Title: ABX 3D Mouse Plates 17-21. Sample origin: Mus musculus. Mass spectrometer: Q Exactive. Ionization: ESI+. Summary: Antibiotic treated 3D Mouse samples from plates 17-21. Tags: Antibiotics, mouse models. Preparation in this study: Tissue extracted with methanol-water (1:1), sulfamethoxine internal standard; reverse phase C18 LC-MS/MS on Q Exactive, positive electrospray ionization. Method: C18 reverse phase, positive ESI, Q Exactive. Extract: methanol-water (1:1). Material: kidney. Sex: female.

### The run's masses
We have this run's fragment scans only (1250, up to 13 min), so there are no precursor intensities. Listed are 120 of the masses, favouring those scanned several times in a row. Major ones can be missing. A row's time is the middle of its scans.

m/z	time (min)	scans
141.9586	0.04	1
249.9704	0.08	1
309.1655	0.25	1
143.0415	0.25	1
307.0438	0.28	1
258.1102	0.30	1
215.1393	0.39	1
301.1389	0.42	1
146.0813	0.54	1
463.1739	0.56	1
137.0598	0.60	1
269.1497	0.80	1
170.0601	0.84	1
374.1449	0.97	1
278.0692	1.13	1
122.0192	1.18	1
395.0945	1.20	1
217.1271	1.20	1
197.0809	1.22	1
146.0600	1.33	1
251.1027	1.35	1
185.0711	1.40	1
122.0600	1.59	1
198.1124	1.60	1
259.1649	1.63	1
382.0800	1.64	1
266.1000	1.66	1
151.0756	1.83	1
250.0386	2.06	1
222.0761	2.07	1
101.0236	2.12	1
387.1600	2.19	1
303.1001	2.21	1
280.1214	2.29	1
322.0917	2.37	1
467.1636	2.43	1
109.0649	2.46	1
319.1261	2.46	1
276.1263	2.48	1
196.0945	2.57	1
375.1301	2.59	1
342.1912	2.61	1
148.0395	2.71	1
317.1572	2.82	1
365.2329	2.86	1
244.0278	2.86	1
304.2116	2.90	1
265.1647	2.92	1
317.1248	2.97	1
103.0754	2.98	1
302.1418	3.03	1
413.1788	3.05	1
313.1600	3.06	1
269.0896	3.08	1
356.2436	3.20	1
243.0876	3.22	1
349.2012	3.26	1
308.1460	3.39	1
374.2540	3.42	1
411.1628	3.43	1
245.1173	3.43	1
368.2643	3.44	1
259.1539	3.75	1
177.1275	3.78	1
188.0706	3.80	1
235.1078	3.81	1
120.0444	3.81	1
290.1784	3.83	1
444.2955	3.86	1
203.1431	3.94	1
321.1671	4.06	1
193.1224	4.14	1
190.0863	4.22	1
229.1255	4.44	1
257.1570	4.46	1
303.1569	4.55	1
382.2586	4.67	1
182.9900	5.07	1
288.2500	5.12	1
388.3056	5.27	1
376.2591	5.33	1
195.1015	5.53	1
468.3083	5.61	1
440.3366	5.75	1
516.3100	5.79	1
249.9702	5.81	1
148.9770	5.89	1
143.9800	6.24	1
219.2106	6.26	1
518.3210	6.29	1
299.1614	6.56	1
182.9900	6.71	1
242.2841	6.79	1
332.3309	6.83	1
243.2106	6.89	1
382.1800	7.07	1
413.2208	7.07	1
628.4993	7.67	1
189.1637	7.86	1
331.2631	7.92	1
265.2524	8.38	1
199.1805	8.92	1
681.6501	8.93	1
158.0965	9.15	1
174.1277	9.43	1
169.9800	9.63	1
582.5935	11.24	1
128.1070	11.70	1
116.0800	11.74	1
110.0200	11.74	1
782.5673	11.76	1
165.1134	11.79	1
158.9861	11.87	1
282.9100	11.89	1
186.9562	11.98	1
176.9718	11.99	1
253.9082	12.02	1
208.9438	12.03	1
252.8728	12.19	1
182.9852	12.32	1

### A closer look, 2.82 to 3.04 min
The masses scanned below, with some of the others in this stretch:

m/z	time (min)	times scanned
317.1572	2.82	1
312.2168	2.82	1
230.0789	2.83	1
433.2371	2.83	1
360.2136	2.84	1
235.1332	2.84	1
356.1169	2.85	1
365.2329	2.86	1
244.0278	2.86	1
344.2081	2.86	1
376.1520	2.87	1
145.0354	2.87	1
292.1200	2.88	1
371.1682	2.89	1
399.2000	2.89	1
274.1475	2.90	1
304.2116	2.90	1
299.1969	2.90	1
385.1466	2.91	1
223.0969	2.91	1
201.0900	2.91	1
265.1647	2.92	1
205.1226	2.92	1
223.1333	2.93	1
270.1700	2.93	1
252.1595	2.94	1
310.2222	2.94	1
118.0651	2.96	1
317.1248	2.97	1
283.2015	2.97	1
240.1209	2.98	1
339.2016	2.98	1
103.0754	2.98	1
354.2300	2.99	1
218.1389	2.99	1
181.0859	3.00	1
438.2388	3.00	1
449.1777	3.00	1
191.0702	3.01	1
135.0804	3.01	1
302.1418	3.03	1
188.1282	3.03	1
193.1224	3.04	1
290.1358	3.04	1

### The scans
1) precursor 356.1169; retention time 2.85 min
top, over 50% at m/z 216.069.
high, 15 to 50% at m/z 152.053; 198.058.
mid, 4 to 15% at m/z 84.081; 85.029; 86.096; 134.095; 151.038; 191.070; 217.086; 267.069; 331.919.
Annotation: C16H22NO6S+; most likely C16H21NO6S as [M+H]+. No structure assigned. Confidence 0.76.
Peaks: 84.081 C5H10N+; 85.029 C4H5O2+; 86.096 C5H12N+; 151.038 C8H7O3+; 152.053 C8H10NS+; 191.070 C11H11O3+; 198.058 C9H12NO2S+; 216.069 C9H14NO3S+; 217.086 C13H13O3+; 267.069 C13H15O4S+ loss of C3H7NO2

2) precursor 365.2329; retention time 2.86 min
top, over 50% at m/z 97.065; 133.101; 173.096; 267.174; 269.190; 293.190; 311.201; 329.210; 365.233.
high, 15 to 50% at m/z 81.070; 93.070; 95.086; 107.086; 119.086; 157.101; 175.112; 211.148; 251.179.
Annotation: Mass differences fit 3 H2O to 311.201. Small ions: 157.101 C12H13+, 133.101 C10H13+, 119.086 C9H11+, 107.086 C8H11+, 97.065 C6H9O+, 95.086 C7H11+, 93.070 C7H9+, 81.070 C6H9+. Candidate ion formulas, none certain: C22H29N4O+, score 0.13. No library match.

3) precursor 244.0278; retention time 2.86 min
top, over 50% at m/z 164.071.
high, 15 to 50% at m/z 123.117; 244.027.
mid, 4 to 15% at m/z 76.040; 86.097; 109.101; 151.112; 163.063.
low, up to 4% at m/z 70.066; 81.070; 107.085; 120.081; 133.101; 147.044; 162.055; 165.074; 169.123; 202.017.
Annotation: C9H10NO5S+; most likely C9H9NO5S as [M+H]+. No structure assigned. Confidence 0.81.
Peaks: 76.040 C2H6NO2+; 163.063 C9H9NO2+•; 164.071 C9H10NO2+ loss of SO3; 244.027 C9H10NO5S+ (precursor)
Ranked candidates for C9H9NO5S [M+H]+: 16% O=C1CCc2cc(OS(=O)(=O)O)ccc2N1 (in silico); 84% something else

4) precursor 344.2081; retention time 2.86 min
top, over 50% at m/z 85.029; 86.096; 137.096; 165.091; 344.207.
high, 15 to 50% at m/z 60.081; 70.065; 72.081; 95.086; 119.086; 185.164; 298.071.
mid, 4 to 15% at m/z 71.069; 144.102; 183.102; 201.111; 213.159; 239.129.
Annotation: CAR 10:2;O2, C17H29NO6, [M+H]+; acylcarnitine by its class-specific fragments.
Peaks: 60.081 C3H10N+; 70.065 C4H8N+; 72.081 C4H10N+; 85.029 C4H5O2+; 86.096 C5H12N+; 95.086 C7H11+; 119.086 C9H11+; 137.096 C9H13O+; 144.102 C7H14NO2+; 165.091 C10H13O2+; 183.102 C10H15O3+; 239.129 C13H19O4+; 344.207 C17H30NO6+ (precursor)

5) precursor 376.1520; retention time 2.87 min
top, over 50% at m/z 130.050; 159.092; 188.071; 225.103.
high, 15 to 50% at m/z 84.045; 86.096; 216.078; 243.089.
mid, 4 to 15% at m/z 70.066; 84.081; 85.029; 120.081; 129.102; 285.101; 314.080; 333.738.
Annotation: C18H22N3O6+; most likely C18H21N3O6 as [M+H]+. No structure assigned. Confidence 0.95.
Peaks: 70.066 C4H8N+; 84.045 C4H6NO+; 84.081 C5H10N+; 85.029 C4H5O2+; 86.096 C5H12N+; 120.081 C8H10N+; 129.102 C6H13N2O+; 130.050 C5H8NO3+; 159.092 C10H11N2+; 188.071 C11H10NO2+; 216.078 C13H12O3+•; 225.103 C14H13N2O+; 243.089 C14H13NO3+•
Ranked candidates for C18H21N3O6 [M+H]+: 22% CC(=O)NC(CCC(=O)NC(Cc1c[nH]c2ccccc12)C(=O)O)C(=O)O (in silico); 78% something else

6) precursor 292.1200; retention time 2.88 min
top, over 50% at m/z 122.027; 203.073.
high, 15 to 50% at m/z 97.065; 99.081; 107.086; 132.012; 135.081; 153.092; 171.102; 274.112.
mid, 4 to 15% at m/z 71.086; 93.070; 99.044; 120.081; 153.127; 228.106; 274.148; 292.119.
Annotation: C12H22NO5S+; most likely C12H21NO5S as [M+H]+. No structure assigned. Confidence 0.94.
Peaks: 71.086 C5H11+; 93.070 C7H9+; 97.065 C6H9O+; 99.044 C5H7O2+; 99.081 C6H11O+; 107.086 C8H11+; 120.081 C8H10N+; 122.027 C3H8NO2S+; 132.012 C4H6NO2S+; 135.081 C9H11O+; 153.092 C9H13O2+; 153.127 C10H17O+; 171.102 C9H15O3+; 203.073 C9H15O3S+ loss of C3H7NO2; 228.106 C11H18NO2S+ loss of CH2O2 + H2O; 292.119 C12H22NO5S+ (precursor)

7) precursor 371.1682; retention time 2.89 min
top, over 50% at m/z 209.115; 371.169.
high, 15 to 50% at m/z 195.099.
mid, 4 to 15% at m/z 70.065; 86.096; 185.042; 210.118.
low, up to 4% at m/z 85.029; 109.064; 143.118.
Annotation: Mass differences fit C6H10O5 to 209.115. Small ions: 86.096 C5H12N+, 70.065 C4H8N+. No confident formula. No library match.

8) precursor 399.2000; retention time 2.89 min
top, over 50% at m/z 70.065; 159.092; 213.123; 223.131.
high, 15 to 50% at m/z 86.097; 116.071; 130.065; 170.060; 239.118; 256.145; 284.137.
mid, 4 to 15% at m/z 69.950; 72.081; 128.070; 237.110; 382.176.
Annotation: Likely NC(Cc1c[nH]c2ccccc12)C(=O)N1CCCC1C(=O)N1CCCC1C(=O)O or a close isomer (C21H26N4O4, [M+H]+). Confidence 0.74.
Peaks: 70.065 C4H8N+; 72.081 C4H10N+; 86.097 C5H12N+; 116.071 C5H10NO2+; 128.070 C6H10NO2+; 130.065 C9H8N+; 159.092 C10H11N2+; 170.060 C11H8NO+; 213.123 C10H17N2O3+; 223.131 C11H17N3O2+•; 239.118 C15H15N2O+; 256.145 C15H18N3O+; 382.176 C21H24N3O4+ loss of NH3

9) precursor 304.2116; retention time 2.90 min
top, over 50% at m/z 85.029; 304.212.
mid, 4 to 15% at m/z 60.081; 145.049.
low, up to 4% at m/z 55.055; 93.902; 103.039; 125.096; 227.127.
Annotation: Level 3: CAR 8:0;O | C15H29NO5 | [M+H]+.
Peaks: 60.081 C3H10N+; 85.029 C4H5O2+; 145.049 C6H9O4+; 304.212 C15H30NO5+ (precursor)

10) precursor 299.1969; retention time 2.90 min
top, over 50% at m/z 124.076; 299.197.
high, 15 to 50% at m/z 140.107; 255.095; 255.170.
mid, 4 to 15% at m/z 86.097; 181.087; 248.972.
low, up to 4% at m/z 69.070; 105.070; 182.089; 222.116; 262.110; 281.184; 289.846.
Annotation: Small ions: 124.076 C7H10NO+, 86.097 C5H12N+. No confident formula. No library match.

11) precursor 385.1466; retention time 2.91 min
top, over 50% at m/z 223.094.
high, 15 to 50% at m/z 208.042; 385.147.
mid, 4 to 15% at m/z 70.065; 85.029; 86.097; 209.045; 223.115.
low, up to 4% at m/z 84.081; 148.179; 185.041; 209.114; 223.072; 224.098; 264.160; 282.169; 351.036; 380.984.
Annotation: Mass differences fit C6H10O5 to 223.094. Small ions: 86.097 C5H12N+, 85.029 C4H5O2+, 70.065 C4H8N+. No confident formula. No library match.

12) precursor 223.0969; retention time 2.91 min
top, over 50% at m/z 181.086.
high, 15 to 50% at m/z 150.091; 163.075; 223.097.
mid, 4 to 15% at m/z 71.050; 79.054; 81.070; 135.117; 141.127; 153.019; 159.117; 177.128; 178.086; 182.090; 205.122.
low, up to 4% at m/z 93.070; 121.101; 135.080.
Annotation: The ion is C12H15O4+. Confidence 0.98.
Peaks: 71.050 C4H7O+; 79.054 C6H7+; 81.070 C6H9+; 135.117 C10H15+ loss of C2O4; 153.019 C7H5O4+ loss of C5H10; 163.075 C10H11O2+ loss of C2H4O2; 181.086 C10H13O3+ loss of C2H2O; 223.097 C12H15O4+ (precursor)

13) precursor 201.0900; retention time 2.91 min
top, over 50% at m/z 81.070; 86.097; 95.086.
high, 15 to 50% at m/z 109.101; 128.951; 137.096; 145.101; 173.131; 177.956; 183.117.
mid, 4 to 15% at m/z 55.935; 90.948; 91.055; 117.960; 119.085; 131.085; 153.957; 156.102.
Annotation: Small ions: 145.101 C11H13+, 137.096 C9H13O+, 131.085 C10H11+, 119.085 C9H11+, 109.101 C8H13+, 95.086 C7H11+, 91.055 C7H7+, 86.097 C5H12N+, 81.070 C6H9+. No confident formula. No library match.

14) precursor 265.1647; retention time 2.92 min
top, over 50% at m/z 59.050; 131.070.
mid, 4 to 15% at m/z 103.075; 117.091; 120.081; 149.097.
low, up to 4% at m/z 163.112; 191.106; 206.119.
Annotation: Candidate ion formulas, none certain: C12H25O6+, score 0.87. Top candidate: [M+H]+ of C12H24O6. If C12H25O6+: peaks explained: 149.097 C10H13O+, 131.070 C6H11O3+, 117.091 C6H13O2+, 103.075 C5H11O2+, 59.050 C3H7O+. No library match.

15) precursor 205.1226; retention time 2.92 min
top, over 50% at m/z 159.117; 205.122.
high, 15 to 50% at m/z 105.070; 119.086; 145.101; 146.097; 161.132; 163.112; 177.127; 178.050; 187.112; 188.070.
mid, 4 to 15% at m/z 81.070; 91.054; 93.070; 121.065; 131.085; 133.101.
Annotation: The ion is C13H17O2+. Confidence 0.99.
Peaks: 81.070 C6H9+; 91.054 C7H7+; 93.070 C7H9+; 105.070 C8H9+; 119.086 C9H11+ loss of C4H6O2; 121.065 C8H9O+ loss of C5H8O; 131.085 C10H11+ loss of C3H6O2; 133.101 C10H13+ loss of C3H4O2; 145.101 C11H13+ loss of C2H4O2; 159.117 C12H15+ loss of CH2O2; 161.132 C12H17+ loss of CO2; 163.112 C11H15O+ loss of C2H2O; 177.127 C12H17O+ loss of CO; 187.112 C13H15O+ loss of H2O; 205.122 C13H17O2+ (precursor)
Ranked candidates for C13H18O3 [M+H-H2O]+: 6% CC1(C)CC2=C(C3COC(=O)C3CC2)C1O; 5% CC1(C)CCC(O)C2=C1C1OC(=O)CC1C2; 89% something else

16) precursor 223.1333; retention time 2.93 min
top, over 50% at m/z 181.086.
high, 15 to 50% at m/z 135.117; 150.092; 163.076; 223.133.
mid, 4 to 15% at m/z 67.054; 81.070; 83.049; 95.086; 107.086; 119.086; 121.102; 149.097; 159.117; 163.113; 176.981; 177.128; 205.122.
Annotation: The ion is C13H19O3+. Confidence 0.96.
Peaks: 67.054 C5H7+; 81.070 C6H9+; 83.049 C5H7O+; 95.086 C7H11+; 107.086 C8H11+; 119.086 C9H11+; 121.102 C9H13+; 135.117 C10H15+ loss of C3H4O3; 149.097 C10H13O+ loss of C3H6O2; 159.117 C12H15+ loss of CH2O2 + H2O; 163.076 C10H11O2+ loss of C3H8O; 177.128 C12H17O+ loss of CH2O2; 181.086 C10H13O3+ loss of C3H6; 205.122 C13H17O2+ loss of H2O; 223.133 C13H19O3+ (precursor)

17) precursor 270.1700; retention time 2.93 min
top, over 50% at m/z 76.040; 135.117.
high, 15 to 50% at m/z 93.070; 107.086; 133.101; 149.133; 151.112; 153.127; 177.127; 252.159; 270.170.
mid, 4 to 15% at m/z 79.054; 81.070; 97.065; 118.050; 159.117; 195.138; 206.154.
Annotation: C14H24NO4+; most likely C14H23NO4 as [M+H]+. No structure assigned. Confidence 0.71. Likely class: Carboxylic acids and derivatives.
Peaks: 76.040 C2H6NO2+; 79.054 C6H7+; 81.070 C6H9+; 93.070 C7H9+; 97.065 C6H9O+; 107.086 C8H11+; 118.050 C4H8NO3+; 133.101 C10H13+; 135.117 C10H15+; 149.133 C11H17+; 151.112 C10H15O+; 153.127 C10H17O+; 159.117 C12H15+; 177.127 C12H17O+ loss of C2H7NO3; 195.138 C12H19O2+ loss of C2H5NO2; 206.154 C13H20NO+ loss of CH2O2 + H2O; 252.159 C14H22NO3+ loss of H2O; 270.170 C14H24NO4+ (precursor)
Ranked candidates for C14H23NO4 [M+H]+: 12% CCCCCC1C(=O)CCC1CC(=O)NCC(=O)O (in silico); 88% something else

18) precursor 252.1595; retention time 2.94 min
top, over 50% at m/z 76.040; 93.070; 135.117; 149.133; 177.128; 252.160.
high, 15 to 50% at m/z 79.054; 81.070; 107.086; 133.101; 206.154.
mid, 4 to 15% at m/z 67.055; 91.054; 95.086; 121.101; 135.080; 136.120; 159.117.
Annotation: Appears at about the same time as scan 17, and the two masses fit one molecule, C14H23NO4, as [M+H]+ there and [M+H-H2O]+ here. The ion is then C14H22NO3+.
Peaks: 67.055 C5H7+; 76.040 C2H6NO2+; 79.054 C6H7+; 81.070 C6H9+; 93.070 C7H9+; 95.086 C7H11+; 107.086 C8H11+; 121.101 C9H13+; 133.101 C10H13+; 135.080 C9H11O+; 135.117 C10H15+; 149.133 C11H17+; 159.117 C12H15+ loss of C2H7NO3; 177.128 C12H17O+ loss of C2H5NO2; 206.154 C13H20NO+ loss of CH2O2; 252.160 C14H22NO3+ (precursor)

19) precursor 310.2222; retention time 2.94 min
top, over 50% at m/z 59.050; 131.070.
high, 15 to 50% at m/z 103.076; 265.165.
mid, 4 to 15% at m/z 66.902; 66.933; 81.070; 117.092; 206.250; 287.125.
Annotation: C14H32NO6+; most likely C14H28O6 as [M+NH4]+. No structure assigned. Confidence 0.86.
Peaks: 59.050 C3H7O+; 81.070 C6H9+; 103.076 C5H11O2+; 117.092 C6H13O2+; 131.070 C6H11O3+; 265.165 C12H25O6+ loss of C2H7N

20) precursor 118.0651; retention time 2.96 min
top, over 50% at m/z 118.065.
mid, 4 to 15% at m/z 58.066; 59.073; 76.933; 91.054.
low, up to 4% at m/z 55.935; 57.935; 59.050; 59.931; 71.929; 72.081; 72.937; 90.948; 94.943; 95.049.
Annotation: The ion is C8H8N+.

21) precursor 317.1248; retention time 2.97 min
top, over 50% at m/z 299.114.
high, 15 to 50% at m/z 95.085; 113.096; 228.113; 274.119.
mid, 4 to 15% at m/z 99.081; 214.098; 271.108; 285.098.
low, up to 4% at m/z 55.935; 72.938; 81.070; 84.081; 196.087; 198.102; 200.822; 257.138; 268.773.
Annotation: C15H17N4O4+; most likely C15H16N4O4 as [M+H]+. No structure assigned. Confidence 0.89.
Peaks: 95.085 C7H11+; 99.081 C6H11O+; 113.096 C7H13O+; 214.098 C12H12N3O+; 228.113 C13H14N3O+ loss of C2H3NO3; 274.119 C14H16N3O3+ loss of HNCO; 285.098 C14H13N4O3+ loss of CH4O; 299.114 C15H15N4O3+ loss of H2O

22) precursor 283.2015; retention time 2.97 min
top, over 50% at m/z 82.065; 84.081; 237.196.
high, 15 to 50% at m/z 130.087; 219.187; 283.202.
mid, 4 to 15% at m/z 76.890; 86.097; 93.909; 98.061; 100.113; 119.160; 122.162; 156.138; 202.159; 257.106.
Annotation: The ion is C15H27N2O3+. Confidence 0.96. Likely class: Carboxylic acids and derivatives.
Peaks: 82.065 C5H8N+; 84.081 C5H10N+; 86.097 C5H12N+; 98.061 C5H8NO+; 100.113 C6H14N+; 130.087 C6H12NO2+; 156.138 C9H18NO+; 202.159 C14H20N+; 237.196 C14H25N2O+ loss of CH2O2; 283.202 C15H27N2O3+ (precursor)

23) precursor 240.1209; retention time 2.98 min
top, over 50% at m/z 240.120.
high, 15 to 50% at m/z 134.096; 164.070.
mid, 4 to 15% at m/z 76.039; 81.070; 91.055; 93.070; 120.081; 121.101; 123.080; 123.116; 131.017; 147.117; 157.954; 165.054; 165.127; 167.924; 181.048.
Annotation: C10H19NNaO4+; most likely C10H19NO4 as [M+Na]+. No structure assigned. Confidence 0.81. Likely class: Carboxylic acids and derivatives. Another ion of the same compound would help confirm this.
Peaks: 76.039 C2H6NO2+; 81.070 C6H9+; 91.055 C7H7+; 93.070 C7H9+; 120.081 C8H10N+; 121.101 C9H13+; 123.080 C8H11O+; 123.116 C9H15+; 134.096 C9H12N+; 181.048 C7H10NaO4+ loss of C3H9N; 240.120 C10H19NNaO4+ (precursor)

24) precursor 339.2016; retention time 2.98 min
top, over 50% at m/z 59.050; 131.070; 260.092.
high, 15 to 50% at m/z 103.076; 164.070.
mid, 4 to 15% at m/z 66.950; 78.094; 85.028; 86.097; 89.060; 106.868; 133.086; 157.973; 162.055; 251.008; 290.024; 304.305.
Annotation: Small ions: 133.086 C6H13O3+, 103.076 C5H11O2+, 89.060 C4H9O2+, 86.097 C5H12N+, 85.028 C4H5O2+, 59.050 C3H7O+. No confident formula. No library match.

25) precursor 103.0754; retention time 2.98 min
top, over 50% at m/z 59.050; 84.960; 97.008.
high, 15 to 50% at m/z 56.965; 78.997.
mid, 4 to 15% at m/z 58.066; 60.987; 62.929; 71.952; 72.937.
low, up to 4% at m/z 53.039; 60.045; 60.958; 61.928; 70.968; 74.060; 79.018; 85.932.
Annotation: The ion is C5H11O2+. Much of the strong signal is not assigned to this ion.

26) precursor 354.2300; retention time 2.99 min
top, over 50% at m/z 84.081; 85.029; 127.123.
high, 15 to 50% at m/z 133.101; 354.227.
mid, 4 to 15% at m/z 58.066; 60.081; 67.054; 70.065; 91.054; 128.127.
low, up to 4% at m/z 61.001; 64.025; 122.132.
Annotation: Small ions: 133.101 C10H13+, 127.123 C7H15N2+, 91.054 C7H7+, 85.029 C4H5O2+, 84.081 C5H10N+, 67.054 C5H7+, 60.081 C3H10N+. Candidate ion formulas, none certain: C18H33N3O2P+, score 0.09. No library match.

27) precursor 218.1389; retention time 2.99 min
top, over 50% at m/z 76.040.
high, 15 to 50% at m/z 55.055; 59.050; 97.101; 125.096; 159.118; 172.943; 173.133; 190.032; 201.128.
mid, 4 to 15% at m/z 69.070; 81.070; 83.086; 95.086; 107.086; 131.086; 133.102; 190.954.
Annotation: Comes out with scan 23, and the two masses fit one molecule, C10H19NO4, as [M+Na]+ there and [M+H]+ here. So this ion is probably C10H20NO4+.
Peaks: 55.055 C4H7+; 59.050 C3H7O+; 69.070 C5H9+; 76.040 C2H6NO2+; 81.070 C6H9+; 83.086 C6H11+; 95.086 C7H11+; 97.101 C7H13+; 107.086 C8H11+; 125.096 C8H13O+ loss of C2H7NO3

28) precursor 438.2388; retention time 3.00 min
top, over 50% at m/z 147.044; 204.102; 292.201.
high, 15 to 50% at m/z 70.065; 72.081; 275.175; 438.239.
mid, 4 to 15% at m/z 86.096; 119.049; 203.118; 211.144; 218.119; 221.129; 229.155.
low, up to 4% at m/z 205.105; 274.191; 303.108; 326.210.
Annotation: Formula C25H31N3O4, ion [M+H]+. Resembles Dicoumaroyl Spermidine (O=C(C=Cc1ccc(O)cc1)NCCCCNCCCNC(=O)C=Cc1ccc(O)cc1) but not peak for peak; possibly an isomer.
Peaks: 72.081 C4H10N+; 119.049 C8H7O+; 147.044 C9H7O2+; 203.118 C12H15N2O+; 204.102 C12H14NO2+; 221.129 C12H17N2O2+; 274.191 C16H24N3O+; 275.175 C16H23N2O2+; 292.201 C16H26N3O2+; 438.239 C25H32N3O4+ (precursor)

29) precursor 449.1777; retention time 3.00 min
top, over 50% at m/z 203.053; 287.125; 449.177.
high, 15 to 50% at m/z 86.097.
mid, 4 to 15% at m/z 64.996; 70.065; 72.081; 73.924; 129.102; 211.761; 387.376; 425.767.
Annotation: Mass differences fit C6H10O5 to 287.125. Small ions: 86.097 C5H12N+, 72.081 C4H10N+, 70.065 C4H8N+. Candidate ion formulas, none certain: C19H33N2O6S2+, score 0.12. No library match.

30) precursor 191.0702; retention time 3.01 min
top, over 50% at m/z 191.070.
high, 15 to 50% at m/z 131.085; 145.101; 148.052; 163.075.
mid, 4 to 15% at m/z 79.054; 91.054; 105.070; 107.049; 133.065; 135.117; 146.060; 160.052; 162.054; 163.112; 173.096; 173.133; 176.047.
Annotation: [M+H-H2O]+ of C11H12O4; a weak lead is 3,4-Dimethoxycinnamic acid, COc1ccc(C=CC(=O)O)cc1OC or something close to it. Confidence 0.64.
Peaks: 79.054 C6H7+; 91.054 C7H7+; 105.070 C8H9+ loss of C3H2O3; 107.049 C7H7O+ loss of C4H4O2; 133.065 C9H9O+ loss of C2H2O2; 148.052 C9H8O2+•; 160.052 C10H8O2+•; 163.075 C10H11O2+ loss of CO; 176.047 C10H8O3+•; 191.070 C11H11O3+ (precursor)
Ranked candidates for C11H12O4 [M+H-H2O]+: 44% 3,4-Dimethoxycinnamic acid, COc1ccc(C=CC(=O)O)cc1OC; 3% 3,5-Dimethoxycinnamic acid, COc1cc(C=CC(=O)O)cc(OC)c1; 53% something else

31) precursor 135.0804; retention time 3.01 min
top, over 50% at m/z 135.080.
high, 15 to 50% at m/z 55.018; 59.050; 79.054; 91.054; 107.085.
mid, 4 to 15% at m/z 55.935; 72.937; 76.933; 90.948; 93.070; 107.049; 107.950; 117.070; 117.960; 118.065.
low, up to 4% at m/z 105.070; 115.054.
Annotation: The ion is C9H11O+. Confidence 1.00.
Peaks: 55.018 C3H3O+ loss of C6H8; 59.050 C3H7O+ loss of C6H4; 79.054 C6H7+ loss of C3H4O; 91.054 C7H7+ loss of C2H4O; 93.070 C7H9+ loss of C2H2O; 105.070 C8H9+ loss of CH2O; 107.049 C7H7O+ loss of C2H4; 107.085 C8H11+ loss of CO; 117.070 C9H9+ loss of H2O; 135.080 C9H11O+ (precursor)

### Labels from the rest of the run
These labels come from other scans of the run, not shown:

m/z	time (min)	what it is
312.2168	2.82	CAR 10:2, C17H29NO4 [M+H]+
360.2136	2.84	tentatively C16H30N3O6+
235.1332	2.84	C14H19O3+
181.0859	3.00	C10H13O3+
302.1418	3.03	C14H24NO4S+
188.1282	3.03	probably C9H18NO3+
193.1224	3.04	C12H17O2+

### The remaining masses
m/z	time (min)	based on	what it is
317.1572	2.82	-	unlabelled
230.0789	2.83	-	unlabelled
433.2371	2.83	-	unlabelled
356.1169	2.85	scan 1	probably C16H21NO6S [M+H]+
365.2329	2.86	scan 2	unlabelled
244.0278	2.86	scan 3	probably C9H9NO5S [M+H]+
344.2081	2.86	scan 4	CAR 10:2;O2, C17H29NO6 [M+H]+
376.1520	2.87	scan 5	probably C18H21N3O6 [M+H]+
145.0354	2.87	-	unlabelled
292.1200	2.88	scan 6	probably C12H21NO5S [M+H]+
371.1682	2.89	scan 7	unlabelled
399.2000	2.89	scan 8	likely NC(Cc1c[nH]c2ccccc12)C(=O)N1CCCC1C(=O)N1CCCC1C(=O)O or an isomer, C21H26N4O4 [M+H]+
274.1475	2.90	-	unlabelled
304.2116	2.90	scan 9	CAR 8:0;O, C15H29NO5 [M+H]+
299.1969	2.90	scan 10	unlabelled
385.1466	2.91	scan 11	unlabelled
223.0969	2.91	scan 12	C12H15O4+
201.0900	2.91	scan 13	unlabelled
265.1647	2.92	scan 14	unlabelled
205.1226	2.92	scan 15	C13H17O2+
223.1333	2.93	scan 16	C13H19O3+
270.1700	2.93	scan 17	probably C14H23NO4 [M+H]+
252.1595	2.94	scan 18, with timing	probably [M+H-H2O]+ of the molecule that gives 270.1700 (C14H23NO4)
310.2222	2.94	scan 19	probably C14H28O6 [M+NH4]+
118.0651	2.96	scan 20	probably C8H8N+
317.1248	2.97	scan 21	probably C15H16N4O4 [M+H]+
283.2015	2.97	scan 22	C15H27N2O3+
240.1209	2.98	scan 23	probably C10H19NO4 [M+Na]+
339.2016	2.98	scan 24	unlabelled
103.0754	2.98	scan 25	probably C5H11O2+ (the spectrum may be mixed)
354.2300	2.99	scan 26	unlabelled
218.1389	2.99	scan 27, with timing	probably [M+H]+ of the molecule that gives 240.1209 (C10H19NO4)
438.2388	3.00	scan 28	tentatively Dicoumaroyl Spermidine or an isomer, C25H31N3O4 [M+H]+
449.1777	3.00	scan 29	unlabelled
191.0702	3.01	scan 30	tentatively 3,4-Dimethoxycinnamic acid or an isomer, C11H12O4 [M+H-H2O]+
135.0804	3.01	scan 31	C9H11O+
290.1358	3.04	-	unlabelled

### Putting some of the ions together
- At 2.93 min, 2 masses probably come from one molecule, C14H23NO4: 270.1700 [M+H]+ and 252.1595 [M+H-H2O]+.
- At 2.98 min, 2 masses probably come from one molecule, C10H19NO4: 240.1209 [M+Na]+ and 218.1389 [M+H]+.